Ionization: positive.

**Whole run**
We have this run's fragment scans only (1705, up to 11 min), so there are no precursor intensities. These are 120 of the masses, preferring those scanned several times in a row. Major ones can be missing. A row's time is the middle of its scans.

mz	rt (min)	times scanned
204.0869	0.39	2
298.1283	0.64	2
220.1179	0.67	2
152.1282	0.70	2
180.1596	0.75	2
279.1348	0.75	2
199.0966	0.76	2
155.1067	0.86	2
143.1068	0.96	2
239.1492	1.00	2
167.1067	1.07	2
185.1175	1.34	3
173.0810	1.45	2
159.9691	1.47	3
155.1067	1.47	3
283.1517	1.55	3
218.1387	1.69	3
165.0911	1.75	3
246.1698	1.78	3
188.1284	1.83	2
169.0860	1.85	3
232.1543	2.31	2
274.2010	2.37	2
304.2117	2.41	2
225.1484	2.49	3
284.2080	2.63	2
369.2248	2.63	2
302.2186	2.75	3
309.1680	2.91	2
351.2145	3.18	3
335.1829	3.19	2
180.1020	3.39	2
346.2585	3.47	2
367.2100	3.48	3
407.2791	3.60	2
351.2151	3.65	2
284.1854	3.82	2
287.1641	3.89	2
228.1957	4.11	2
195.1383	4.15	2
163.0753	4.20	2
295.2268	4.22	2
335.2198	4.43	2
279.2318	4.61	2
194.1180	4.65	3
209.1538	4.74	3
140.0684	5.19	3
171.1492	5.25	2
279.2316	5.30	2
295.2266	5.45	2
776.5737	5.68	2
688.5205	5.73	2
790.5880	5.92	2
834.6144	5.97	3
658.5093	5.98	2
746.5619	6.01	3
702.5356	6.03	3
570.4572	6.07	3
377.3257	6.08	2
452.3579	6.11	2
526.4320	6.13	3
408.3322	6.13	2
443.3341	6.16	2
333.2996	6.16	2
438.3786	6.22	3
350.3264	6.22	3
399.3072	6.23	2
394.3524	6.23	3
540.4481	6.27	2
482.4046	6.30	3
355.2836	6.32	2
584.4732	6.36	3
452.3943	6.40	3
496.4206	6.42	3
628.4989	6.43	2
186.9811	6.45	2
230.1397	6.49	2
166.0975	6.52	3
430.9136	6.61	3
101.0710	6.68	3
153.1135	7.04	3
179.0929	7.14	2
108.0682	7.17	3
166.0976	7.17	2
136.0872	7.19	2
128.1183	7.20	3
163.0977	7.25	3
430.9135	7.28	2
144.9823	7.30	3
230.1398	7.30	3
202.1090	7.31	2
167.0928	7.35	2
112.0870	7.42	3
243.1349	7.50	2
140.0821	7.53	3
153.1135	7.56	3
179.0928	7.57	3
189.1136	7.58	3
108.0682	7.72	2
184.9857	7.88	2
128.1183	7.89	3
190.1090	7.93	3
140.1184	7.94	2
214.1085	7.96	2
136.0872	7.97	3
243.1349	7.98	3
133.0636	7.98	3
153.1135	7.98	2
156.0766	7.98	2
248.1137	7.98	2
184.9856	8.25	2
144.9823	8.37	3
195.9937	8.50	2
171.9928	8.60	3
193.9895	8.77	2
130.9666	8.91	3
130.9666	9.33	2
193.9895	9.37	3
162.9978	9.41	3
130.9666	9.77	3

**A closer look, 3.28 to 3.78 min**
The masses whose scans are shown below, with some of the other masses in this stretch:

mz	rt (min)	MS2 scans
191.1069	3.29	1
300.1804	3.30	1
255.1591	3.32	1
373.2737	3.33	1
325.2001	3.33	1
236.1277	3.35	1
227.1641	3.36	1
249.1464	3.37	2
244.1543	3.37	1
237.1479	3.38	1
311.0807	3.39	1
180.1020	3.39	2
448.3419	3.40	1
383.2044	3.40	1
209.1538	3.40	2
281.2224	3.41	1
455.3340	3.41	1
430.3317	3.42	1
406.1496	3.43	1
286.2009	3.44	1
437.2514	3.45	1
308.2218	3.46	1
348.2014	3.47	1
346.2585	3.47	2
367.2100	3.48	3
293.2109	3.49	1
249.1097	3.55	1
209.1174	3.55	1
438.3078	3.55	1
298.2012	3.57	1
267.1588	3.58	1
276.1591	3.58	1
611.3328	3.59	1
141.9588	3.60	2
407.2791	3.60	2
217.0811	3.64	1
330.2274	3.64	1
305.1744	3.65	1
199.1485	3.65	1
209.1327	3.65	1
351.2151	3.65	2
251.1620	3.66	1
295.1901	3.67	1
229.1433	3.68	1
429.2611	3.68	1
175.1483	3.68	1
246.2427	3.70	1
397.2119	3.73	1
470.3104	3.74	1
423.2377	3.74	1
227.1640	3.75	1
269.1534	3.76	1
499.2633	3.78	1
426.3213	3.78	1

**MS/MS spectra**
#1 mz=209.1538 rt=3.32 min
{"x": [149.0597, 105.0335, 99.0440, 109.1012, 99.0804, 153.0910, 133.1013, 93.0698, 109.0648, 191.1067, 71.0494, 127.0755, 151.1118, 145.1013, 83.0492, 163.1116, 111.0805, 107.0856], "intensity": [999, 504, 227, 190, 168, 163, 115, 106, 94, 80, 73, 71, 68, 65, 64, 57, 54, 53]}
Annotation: C13H21O2+; most likely C13H20O2 as [M+H]+. No structure assigned.
Peak assignments:
163.1116 = C11H15O+ loss of C2H6O
153.0910 = C9H13O2+ loss of C4H8
151.1118 = C10H15O+ loss of C3H6O
145.1013 = C11H13+
133.1013 = C10H13+ loss of C3H8O2
127.0755 = C7H11O2+ loss of C6H10
111.0805 = C7H11O+ loss of C6H10O
109.1012 = C8H13+
109.0648 = C7H9O+
107.0856 = C8H11+
105.0335 = C7H5O+
99.0804 = C6H11O+
99.0440 = C5H7O2+
93.0698 = C7H9+
83.0492 = C5H7O+
71.0494 = C4H7O+

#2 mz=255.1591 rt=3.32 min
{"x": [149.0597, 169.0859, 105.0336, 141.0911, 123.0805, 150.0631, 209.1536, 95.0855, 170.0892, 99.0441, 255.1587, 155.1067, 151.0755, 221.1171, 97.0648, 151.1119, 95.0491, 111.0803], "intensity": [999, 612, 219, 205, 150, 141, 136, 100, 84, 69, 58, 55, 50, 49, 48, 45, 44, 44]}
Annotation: C14H23O4+; most likely C14H22O4 as [M+H]+. No structure assigned.
Peak assignments:
255.1587 = C14H23O4+ precursor
221.1171 = C13H17O3+
209.1536 = C13H21O2+ loss of CH2O2
169.0859 = C9H13O3+ loss of C5H10O
155.1067 = C9H15O2+
151.1119 = C10H15O+
151.0755 = C9H11O2+
141.0911 = C8H13O2+
123.0805 = C8H11O+
111.0803 = C7H11O+
105.0336 = C7H5O+
99.0441 = C5H7O2+
97.0648 = C6H9O+
95.0855 = C7H11+
95.0491 = C6H7O+

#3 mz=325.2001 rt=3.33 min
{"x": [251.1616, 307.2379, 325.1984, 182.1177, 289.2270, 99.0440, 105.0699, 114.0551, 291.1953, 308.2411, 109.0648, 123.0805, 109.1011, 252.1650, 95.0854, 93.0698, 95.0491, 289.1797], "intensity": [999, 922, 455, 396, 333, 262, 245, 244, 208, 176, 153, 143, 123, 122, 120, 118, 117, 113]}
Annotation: Tentative composition C18H29O5+. A better scan would help confirm this.

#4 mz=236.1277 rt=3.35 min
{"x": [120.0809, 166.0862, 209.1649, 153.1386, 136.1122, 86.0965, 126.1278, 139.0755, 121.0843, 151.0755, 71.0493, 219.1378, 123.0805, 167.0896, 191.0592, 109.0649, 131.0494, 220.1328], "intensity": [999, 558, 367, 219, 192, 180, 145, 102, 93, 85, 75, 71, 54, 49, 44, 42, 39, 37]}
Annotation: [M+H]+ of C13H17NO3, probably Phe-C4:0, CCCC(=O)NC(Cc1ccccc1)C(=O)O. A better scan would help confirm this.
Peak assignments:
166.0862 = C9H12NO2+ (piece *NC(Cc1ccccc1)C(=O)O)
151.0755 = C9H11O2+ (piece *C(Cc1ccccc1)C(=O)O)
139.0755 = C8H11O2+ loss of C5H7NO
136.1122 = C9H14N+
123.0805 = C8H11O+
120.0809 = C8H10N+ phenylalanine immonium
109.0649 = C7H9O+
86.0965 = C5H12N+
71.0493 = C4H7O+ (piece *C(=O)CCC)
Chance of each structure for C13H17NO3 [M+H]+:
Phe-C4:0, CCCC(=O)NC(Cc1ccccc1)C(=O)O, p=0.80
2-(2-methylpropanoylamino)-3-phenylpropanoic acid, CC(C)C(=O)NC(Cc1ccccc1)C(=O)O, p=0.04
other, p=0.16

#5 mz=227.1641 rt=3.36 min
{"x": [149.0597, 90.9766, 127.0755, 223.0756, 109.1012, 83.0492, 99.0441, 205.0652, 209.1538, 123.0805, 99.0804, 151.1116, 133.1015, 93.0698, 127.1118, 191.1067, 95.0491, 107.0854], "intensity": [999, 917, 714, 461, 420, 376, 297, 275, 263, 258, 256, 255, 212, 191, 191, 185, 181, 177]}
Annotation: C13H23O3+; most likely C13H22O3 as [M+H]+. No structure assigned.
Peak assignments:
209.1538 = C13H21O2+ loss of H2O
151.1116 = C10H15O+ loss of C3H8O2
133.1015 = C10H13+
127.1118 = C8H15O+
127.0755 = C7H11O2+
123.0805 = C8H11O+
109.1012 = C8H13+
107.0854 = C8H11+
99.0804 = C6H11O+
99.0441 = C5H7O2+
95.0491 = C6H7O+
93.0698 = C7H9+
83.0492 = C5H7O+

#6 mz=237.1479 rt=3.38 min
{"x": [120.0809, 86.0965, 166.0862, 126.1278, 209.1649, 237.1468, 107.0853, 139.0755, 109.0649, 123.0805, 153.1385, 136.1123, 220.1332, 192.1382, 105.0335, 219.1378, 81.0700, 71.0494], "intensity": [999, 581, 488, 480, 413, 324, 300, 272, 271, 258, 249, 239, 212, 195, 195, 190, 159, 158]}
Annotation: Mass differences fit H2O to 219.1378. By mass alone: 139.0755 C8H11O2+, 126.1278 C8H16N+, 123.0805 C8H11O+, 109.0649 C7H9O+, 107.0853 C8H11+, 86.0965 C5H12N+, 81.0700 C6H9+, 71.0494 C4H7O+.

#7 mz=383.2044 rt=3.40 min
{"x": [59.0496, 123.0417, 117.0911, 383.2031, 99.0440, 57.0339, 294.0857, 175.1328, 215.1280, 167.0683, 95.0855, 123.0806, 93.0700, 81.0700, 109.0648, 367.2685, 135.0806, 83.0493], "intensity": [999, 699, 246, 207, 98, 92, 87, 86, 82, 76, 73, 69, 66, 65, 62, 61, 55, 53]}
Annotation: Tentative composition C18H32NaO7+. This ion alone may not settle the call.
Peak assignments:
383.2031 = C18H32NaO7+ precursor
215.1280 = C11H19O4+
175.1328 = C9H19O3+
167.0683 = C7H12NaO3+
135.0806 = C9H11O+
123.0806 = C8H11O+
123.0417 = C5H8NaO2+
117.0911 = C6H13O2+
109.0648 = C7H9O+
99.0440 = C5H7O2+
95.0855 = C7H11+
93.0700 = C7H9+
83.0493 = C5H7O+
81.0700 = C6H9+
59.0496 = C3H7O+
57.0339 = C3H5O+

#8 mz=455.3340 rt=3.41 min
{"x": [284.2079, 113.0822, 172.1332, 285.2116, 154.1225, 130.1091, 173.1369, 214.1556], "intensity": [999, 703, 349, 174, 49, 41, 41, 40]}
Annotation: Ranked ion formulas (unconfirmed): C22H43N6O4+, score 0.25. By mass alone: 172.1332 C9H18NO2+, 113.0822 C4H9N4+.

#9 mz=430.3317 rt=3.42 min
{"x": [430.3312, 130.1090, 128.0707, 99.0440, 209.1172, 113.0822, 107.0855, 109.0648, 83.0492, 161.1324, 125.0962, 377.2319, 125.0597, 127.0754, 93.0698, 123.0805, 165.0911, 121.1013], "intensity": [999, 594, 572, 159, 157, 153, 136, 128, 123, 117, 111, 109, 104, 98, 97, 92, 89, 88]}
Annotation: Tentative composition C27H44NO3+.
Peak assignments:
430.3312 = C27H44NO3+ precursor
209.1172 = C12H17O3+
165.0911 = C10H13O2+
161.1324 = C12H17+
128.0707 = C6H10NO2+
127.0754 = C7H11O2+
125.0962 = C8H13O+
125.0597 = C7H9O2+
123.0805 = C8H11O+
121.1013 = C9H13+
109.0648 = C7H9O+
107.0855 = C8H11+
99.0440 = C5H7O2+
93.0698 = C7H9+
83.0492 = C5H7O+

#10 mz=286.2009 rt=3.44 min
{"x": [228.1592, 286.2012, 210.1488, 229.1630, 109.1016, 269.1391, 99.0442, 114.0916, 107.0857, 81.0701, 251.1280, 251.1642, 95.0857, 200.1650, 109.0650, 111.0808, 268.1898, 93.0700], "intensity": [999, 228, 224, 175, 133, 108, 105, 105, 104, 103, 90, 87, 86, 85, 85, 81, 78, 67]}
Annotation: Composition C15H28NO4+; not identified further. A better scan would help confirm this.
Peak assignments:
286.2012 = C15H28NO4+ precursor
251.1642 = C15H23O3+ loss of H2O + NH3
228.1592 = C12H22NO3+ loss of C3H6O
210.1488 = C12H20NO2+ loss of C3H8O2
200.1650 = C11H22NO2+ loss of C4H6O2
114.0916 = C6H12NO+
111.0808 = C7H11O+
109.1016 = C8H13+
109.0650 = C7H9O+
107.0857 = C8H11+
99.0442 = C5H7O2+
95.0857 = C7H11+
93.0700 = C7H9+
81.0701 = C6H9+

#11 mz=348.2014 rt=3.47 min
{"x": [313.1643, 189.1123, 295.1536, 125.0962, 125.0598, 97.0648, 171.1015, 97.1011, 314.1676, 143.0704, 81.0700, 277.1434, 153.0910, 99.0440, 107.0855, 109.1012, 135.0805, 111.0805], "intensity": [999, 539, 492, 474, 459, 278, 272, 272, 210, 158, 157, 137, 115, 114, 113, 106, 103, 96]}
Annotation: Tentative composition C16H30NO7+.
Peak assignments:
313.1643 = C16H25O6+ loss of H2O + NH3
295.1536 = C16H23O5+ loss of 2 H2O + NH3
277.1434 = C16H21O4+
189.1123 = C9H17O4+
171.1015 = C9H15O3+
153.0910 = C9H13O2+
143.0704 = C7H11O3+
135.0805 = C9H11O+
125.0962 = C8H13O+
125.0598 = C7H9O2+
111.0805 = C7H11O+
109.1012 = C8H13+
107.0855 = C8H11+
99.0440 = C5H7O2+
97.1011 = C7H13+
97.0648 = C6H9O+
81.0700 = C6H9+

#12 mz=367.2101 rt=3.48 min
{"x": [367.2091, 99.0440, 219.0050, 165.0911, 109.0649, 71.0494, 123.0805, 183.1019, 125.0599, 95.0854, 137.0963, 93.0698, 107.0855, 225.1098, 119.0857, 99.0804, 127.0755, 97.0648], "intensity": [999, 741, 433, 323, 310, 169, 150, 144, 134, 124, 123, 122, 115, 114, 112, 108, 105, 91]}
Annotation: Tentative composition C18H32NaO6+.
Peak assignments:
367.2091 = C18H32NaO6+ precursor
225.1098 = C10H18NaO4+
183.1019 = C10H15O3+
165.0911 = C10H13O2+
137.0963 = C9H13O+
127.0755 = C7H11O2+
125.0599 = C7H9O2+
123.0805 = C8H11O+
119.0857 = C9H11+
109.0649 = C7H9O+
107.0855 = C8H11+
99.0804 = C6H11O+
99.0440 = C5H7O2+
97.0648 = C6H9O+
95.0854 = C7H11+
93.0698 = C7H9+
71.0494 = C4H7O+

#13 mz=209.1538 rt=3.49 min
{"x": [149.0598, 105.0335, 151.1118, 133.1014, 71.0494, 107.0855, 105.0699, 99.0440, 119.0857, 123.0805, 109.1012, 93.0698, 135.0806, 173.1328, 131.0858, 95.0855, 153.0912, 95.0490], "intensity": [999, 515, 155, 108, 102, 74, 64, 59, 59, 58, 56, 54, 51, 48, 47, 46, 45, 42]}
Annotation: Comes out with scan 5, and together they fit one molecule, C13H22O3, as [M+H]+ there and [M+H-H2O]+ here. That would make the ion C13H21O2+.

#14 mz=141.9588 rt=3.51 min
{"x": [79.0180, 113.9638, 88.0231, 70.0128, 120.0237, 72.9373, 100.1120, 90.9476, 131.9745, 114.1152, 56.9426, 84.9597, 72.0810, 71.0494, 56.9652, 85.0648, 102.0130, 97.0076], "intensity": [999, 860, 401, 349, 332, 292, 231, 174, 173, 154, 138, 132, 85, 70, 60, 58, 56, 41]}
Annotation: Probably not a sample metabolite as such: iron adduct ion, FeC3H4NO2+.

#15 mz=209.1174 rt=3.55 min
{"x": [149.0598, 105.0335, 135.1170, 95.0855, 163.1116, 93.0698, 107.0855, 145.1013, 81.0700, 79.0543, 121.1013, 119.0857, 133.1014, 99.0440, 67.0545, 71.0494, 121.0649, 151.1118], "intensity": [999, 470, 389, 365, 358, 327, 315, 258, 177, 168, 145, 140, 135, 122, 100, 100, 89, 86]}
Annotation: Composition C12H17O3+; not identified further.
Peak assignments:
163.1116 = C11H15O+ loss of CH2O2
151.1118 = C10H15O+ loss of C2H2O2
149.0598 = C9H9O2+ loss of C3H8O
145.1013 = C11H13+ loss of CH2O2 + H2O
135.1170 = C10H15+ loss of C2H2O3
133.1014 = C10H13+ loss of C2H4O3
121.1013 = C9H13+ loss of C3H4O3
121.0649 = C8H9O+ loss of C4H8O2
119.0857 = C9H11+ loss of C3H6O3
107.0855 = C8H11+
105.0335 = C7H5O+
99.0440 = C5H7O2+
95.0855 = C7H11+
93.0698 = C7H9+
81.0700 = C6H9+
79.0543 = C6H7+
71.0494 = C4H7O+
67.0545 = C5H7+

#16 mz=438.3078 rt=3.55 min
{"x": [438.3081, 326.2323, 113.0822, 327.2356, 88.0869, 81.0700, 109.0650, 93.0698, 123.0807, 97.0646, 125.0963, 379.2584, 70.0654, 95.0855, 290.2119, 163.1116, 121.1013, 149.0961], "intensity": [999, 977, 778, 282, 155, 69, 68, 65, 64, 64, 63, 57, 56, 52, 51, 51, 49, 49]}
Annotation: Ranked ion formulas (unconfirmed): C22H40N5O4+, score 0.24. By mass alone: 163.1116 C11H15O+, 125.0963 C8H13O+, 123.0807 C8H11O+, 113.0822 C4H9N4+, 109.0650 C7H9O+, 97.0646 C6H9O+, 95.0855 C7H11+, 93.0698 C7H9+, 88.0869 C3H10N3+, 81.0700 C6H9+, 70.0654 C4H8N+.

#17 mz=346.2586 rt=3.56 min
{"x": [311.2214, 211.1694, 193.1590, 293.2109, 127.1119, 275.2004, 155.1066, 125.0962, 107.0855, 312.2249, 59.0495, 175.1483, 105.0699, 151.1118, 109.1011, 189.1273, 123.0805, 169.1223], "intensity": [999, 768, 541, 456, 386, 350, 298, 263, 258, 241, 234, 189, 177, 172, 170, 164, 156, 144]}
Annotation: C18H36NO5+; most likely C18H32O5 as [M+NH4]+. No structure assigned.
Peak assignments:
311.2214 = C18H31O4+ loss of H2O + NH3
293.2109 = C18H29O3+ loss of 2 H2O + NH3
275.2004 = C18H27O2+
211.1694 = C13H23O2+
189.1273 = C13H17O+
175.1483 = C13H19+
169.1223 = C10H17O2+
155.1066 = C9H15O2+
151.1118 = C10H15O+
127.1119 = C8H15O+
125.0962 = C8H13O+
123.0805 = C8H11O+
109.1011 = C8H13+
107.0855 = C8H11+
105.0699 = C8H9+
59.0495 = C3H7O+

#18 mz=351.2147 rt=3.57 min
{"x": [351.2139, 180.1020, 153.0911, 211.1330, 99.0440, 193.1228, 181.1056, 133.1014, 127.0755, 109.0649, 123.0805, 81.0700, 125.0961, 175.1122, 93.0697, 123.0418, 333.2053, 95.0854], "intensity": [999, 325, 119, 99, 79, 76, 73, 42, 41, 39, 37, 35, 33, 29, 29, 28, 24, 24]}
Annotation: Tentative composition C18H32NaO5+.
Peak assignments:
351.2139 = C18H32NaO5+ precursor
211.1330 = C12H19O3+
193.1228 = C12H17O2+
175.1122 = C12H15O+
153.0911 = C9H13O2+
133.1014 = C10H13+
127.0755 = C7H11O2+
125.0961 = C8H13O+
123.0805 = C8H11O+
123.0418 = C5H8NaO2+
109.0649 = C7H9O+
99.0440 = C5H7O2+
95.0854 = C7H11+
93.0697 = C7H9+
81.0700 = C6H9+

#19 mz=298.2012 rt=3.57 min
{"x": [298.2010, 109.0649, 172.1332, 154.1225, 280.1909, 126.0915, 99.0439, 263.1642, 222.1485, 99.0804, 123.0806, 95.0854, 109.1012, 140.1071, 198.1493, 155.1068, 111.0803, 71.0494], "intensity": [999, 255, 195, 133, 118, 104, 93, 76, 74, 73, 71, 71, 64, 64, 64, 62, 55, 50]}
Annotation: Composition C16H28NO4+; not identified further.
Peak assignments:
298.2010 = C16H28NO4+ precursor
280.1909 = C16H26NO3+ loss of H2O
263.1642 = C16H23O3+ loss of H2O + NH3
222.1485 = C13H20NO2+ loss of C3H8O2
198.1493 = C11H20NO2+
172.1332 = C9H18NO2+
155.1068 = C9H15O2+
154.1225 = C9H16NO+
140.1071 = C8H14NO+
126.0915 = C7H12NO+
123.0806 = C8H11O+
111.0803 = C7H11O+
109.1012 = C8H13+
109.0649 = C7H9O+
99.0804 = C6H11O+
99.0439 = C5H7O2+
95.0854 = C7H11+
71.0494 = C4H7O+

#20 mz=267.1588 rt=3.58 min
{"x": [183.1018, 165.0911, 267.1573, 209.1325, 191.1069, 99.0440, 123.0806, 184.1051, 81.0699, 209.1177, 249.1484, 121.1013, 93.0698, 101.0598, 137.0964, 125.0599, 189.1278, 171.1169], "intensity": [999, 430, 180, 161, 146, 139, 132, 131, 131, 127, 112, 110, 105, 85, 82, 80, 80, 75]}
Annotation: Composition C15H23O4+; not identified further.
Peak assignments:
267.1573 = C15H23O4+ precursor
249.1484 = C15H21O3+ loss of H2O
209.1177 = C12H17O3+ loss of C3H6O
191.1069 = C12H15O2+ loss of C3H8O2
189.1278 = C13H17O+ loss of C2H6O3
183.1018 = C10H15O3+ loss of C5H8O
171.1169 = C13H15+
165.0911 = C10H13O2+
137.0964 = C9H13O+
125.0599 = C7H9O2+
123.0806 = C8H11O+
121.1013 = C9H13+
101.0598 = C5H9O2+
99.0440 = C5H7O2+
93.0698 = C7H9+
81.0699 = C6H9+

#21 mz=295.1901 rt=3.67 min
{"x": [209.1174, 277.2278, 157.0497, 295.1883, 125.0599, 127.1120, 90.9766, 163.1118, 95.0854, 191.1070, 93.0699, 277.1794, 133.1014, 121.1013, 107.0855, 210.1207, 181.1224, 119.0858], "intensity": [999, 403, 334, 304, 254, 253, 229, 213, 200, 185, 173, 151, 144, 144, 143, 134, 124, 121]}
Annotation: Composition C17H27O4+; not identified further.
Peak assignments:
295.1883 = C17H27O4+ precursor
277.1794 = C17H25O3+ loss of H2O
209.1174 = C12H17O3+ loss of C5H10O
191.1070 = C12H15O2+
181.1224 = C11H17O2+
163.1118 = C11H15O+
157.0497 = C7H9O4+
133.1014 = C10H13+
127.1120 = C8H15O+
125.0599 = C7H9O2+
121.1013 = C9H13+
119.0858 = C9H11+
107.0855 = C8H11+
95.0854 = C7H11+
93.0699 = C7H9+

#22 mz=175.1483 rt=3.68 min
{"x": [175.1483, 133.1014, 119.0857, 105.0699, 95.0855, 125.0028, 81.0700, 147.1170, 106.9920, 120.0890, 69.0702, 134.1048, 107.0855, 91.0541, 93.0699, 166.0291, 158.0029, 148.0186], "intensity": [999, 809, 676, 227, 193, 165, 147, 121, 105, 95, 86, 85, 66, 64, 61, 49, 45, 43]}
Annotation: Composition C13H19+; not identified further. May be an in-source fragment.
Peak assignments:
175.1483 = C13H19+ precursor
147.1170 = C11H15+ loss of C2H4
133.1014 = C10H13+ loss of C3H6
119.0857 = C9H11+ loss of C4H8
107.0855 = C8H11+ loss of C5H8
105.0699 = C8H9+ loss of C5H10
95.0855 = C7H11+ loss of C6H8
93.0699 = C7H9+ loss of C6H10
91.0541 = C7H7+ loss of C6H12
81.0700 = C6H9+ loss of C7H10
69.0702 = C5H9+

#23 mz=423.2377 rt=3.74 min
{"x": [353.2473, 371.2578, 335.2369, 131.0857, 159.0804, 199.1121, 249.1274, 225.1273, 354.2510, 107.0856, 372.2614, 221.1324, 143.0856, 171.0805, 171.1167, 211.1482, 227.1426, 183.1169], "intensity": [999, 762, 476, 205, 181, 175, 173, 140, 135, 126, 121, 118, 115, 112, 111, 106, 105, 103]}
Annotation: By mass alone: 171.1167 C13H15+, 143.0856 C11H11+, 131.0857 C10H11+, 107.0856 C8H11+.

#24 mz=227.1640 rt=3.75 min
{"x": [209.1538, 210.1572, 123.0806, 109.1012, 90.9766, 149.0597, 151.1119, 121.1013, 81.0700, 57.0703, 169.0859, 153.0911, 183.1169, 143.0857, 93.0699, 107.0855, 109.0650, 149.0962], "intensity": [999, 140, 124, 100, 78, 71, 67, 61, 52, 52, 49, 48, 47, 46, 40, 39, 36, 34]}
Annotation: Composition C13H23O3+; not identified further.
Peak assignments:
209.1538 = C13H21O2+ loss of H2O
169.0859 = C9H13O3+ loss of C4H10
153.0911 = C9H13O2+ loss of C4H10O
151.1119 = C10H15O+ loss of C3H8O2
143.0857 = C11H11+
123.0806 = C8H11O+
121.1013 = C9H13+
109.1012 = C8H13+
81.0700 = C6H9+
57.0703 = C4H9+

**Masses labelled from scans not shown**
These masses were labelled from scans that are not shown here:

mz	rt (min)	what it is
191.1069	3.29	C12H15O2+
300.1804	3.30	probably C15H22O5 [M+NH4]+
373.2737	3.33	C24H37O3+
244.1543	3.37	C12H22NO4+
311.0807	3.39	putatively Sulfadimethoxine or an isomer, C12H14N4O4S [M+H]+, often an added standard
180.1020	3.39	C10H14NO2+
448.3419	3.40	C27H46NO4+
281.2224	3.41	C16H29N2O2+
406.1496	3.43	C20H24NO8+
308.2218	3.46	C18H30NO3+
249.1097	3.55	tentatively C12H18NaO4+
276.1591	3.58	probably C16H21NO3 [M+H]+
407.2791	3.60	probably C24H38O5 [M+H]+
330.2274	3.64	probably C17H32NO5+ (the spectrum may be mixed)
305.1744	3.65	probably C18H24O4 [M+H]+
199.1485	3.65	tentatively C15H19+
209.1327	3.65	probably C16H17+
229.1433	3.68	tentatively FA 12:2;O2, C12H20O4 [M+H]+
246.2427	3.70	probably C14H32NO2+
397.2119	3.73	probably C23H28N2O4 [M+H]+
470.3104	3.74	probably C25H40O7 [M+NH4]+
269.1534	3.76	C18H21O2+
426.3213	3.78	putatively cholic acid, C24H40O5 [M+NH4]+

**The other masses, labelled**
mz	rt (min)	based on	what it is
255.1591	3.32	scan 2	probably C14H22O4 [M+H]+
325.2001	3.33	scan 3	tentatively C18H29O5+
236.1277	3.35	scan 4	likely Phe-C4:0, C13H17NO3 [M+H]+
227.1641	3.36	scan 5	probably C13H22O3 [M+H]+
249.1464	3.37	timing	probably [M+Na]+ of the molecule that gives 227.1641 (C13H22O3)
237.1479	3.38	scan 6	not assigned
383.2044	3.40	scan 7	tentatively C18H32NaO7+
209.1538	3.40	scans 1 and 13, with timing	probably [M+H-H2O]+ of the molecule that gives 227.1641 (C13H22O3)
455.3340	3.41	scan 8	not assigned
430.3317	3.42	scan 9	tentatively C27H44NO3+
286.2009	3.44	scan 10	probably C15H28NO4+
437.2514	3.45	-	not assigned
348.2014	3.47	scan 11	tentatively C16H30NO7+
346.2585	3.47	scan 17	probably C18H32O5 [M+NH4]+
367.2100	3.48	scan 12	tentatively C18H32NaO6+
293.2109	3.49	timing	probably [M+H-2H2O]+ of the molecule that gives 346.2585 (C18H32O5)
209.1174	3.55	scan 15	C12H17O3+
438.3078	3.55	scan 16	not assigned
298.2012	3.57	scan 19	C16H28NO4+
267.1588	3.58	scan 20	C15H23O4+
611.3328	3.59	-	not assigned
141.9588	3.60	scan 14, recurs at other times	probably an iron adduct ion (perhaps background, or a peak's tail)
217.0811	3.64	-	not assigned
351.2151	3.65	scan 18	tentatively C18H32NaO5+
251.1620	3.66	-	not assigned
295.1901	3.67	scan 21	C17H27O4+
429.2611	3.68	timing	probably [M+Na]+ of the molecule that gives 407.2791 (C24H38O5)
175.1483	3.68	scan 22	C13H19+
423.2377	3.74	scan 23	not assigned
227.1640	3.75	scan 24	C13H23O3+
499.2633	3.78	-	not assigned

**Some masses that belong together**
- At 3.36 min, 3 masses probably come from one molecule, C13H22O3: 227.1641 [M+H]+, 249.1464 [M+Na]+ and 209.1538 [M+H-H2O]+.
- At 3.47 min, 2 masses probably come from one molecule, C18H32O5: 346.2585 [M+NH4]+ and 293.2109 [M+H-2H2O]+.
- At 3.60 min, 2 masses probably come from one molecule, C24H38O5: 407.2791 [M+H]+ and 429.2611 [M+Na]+.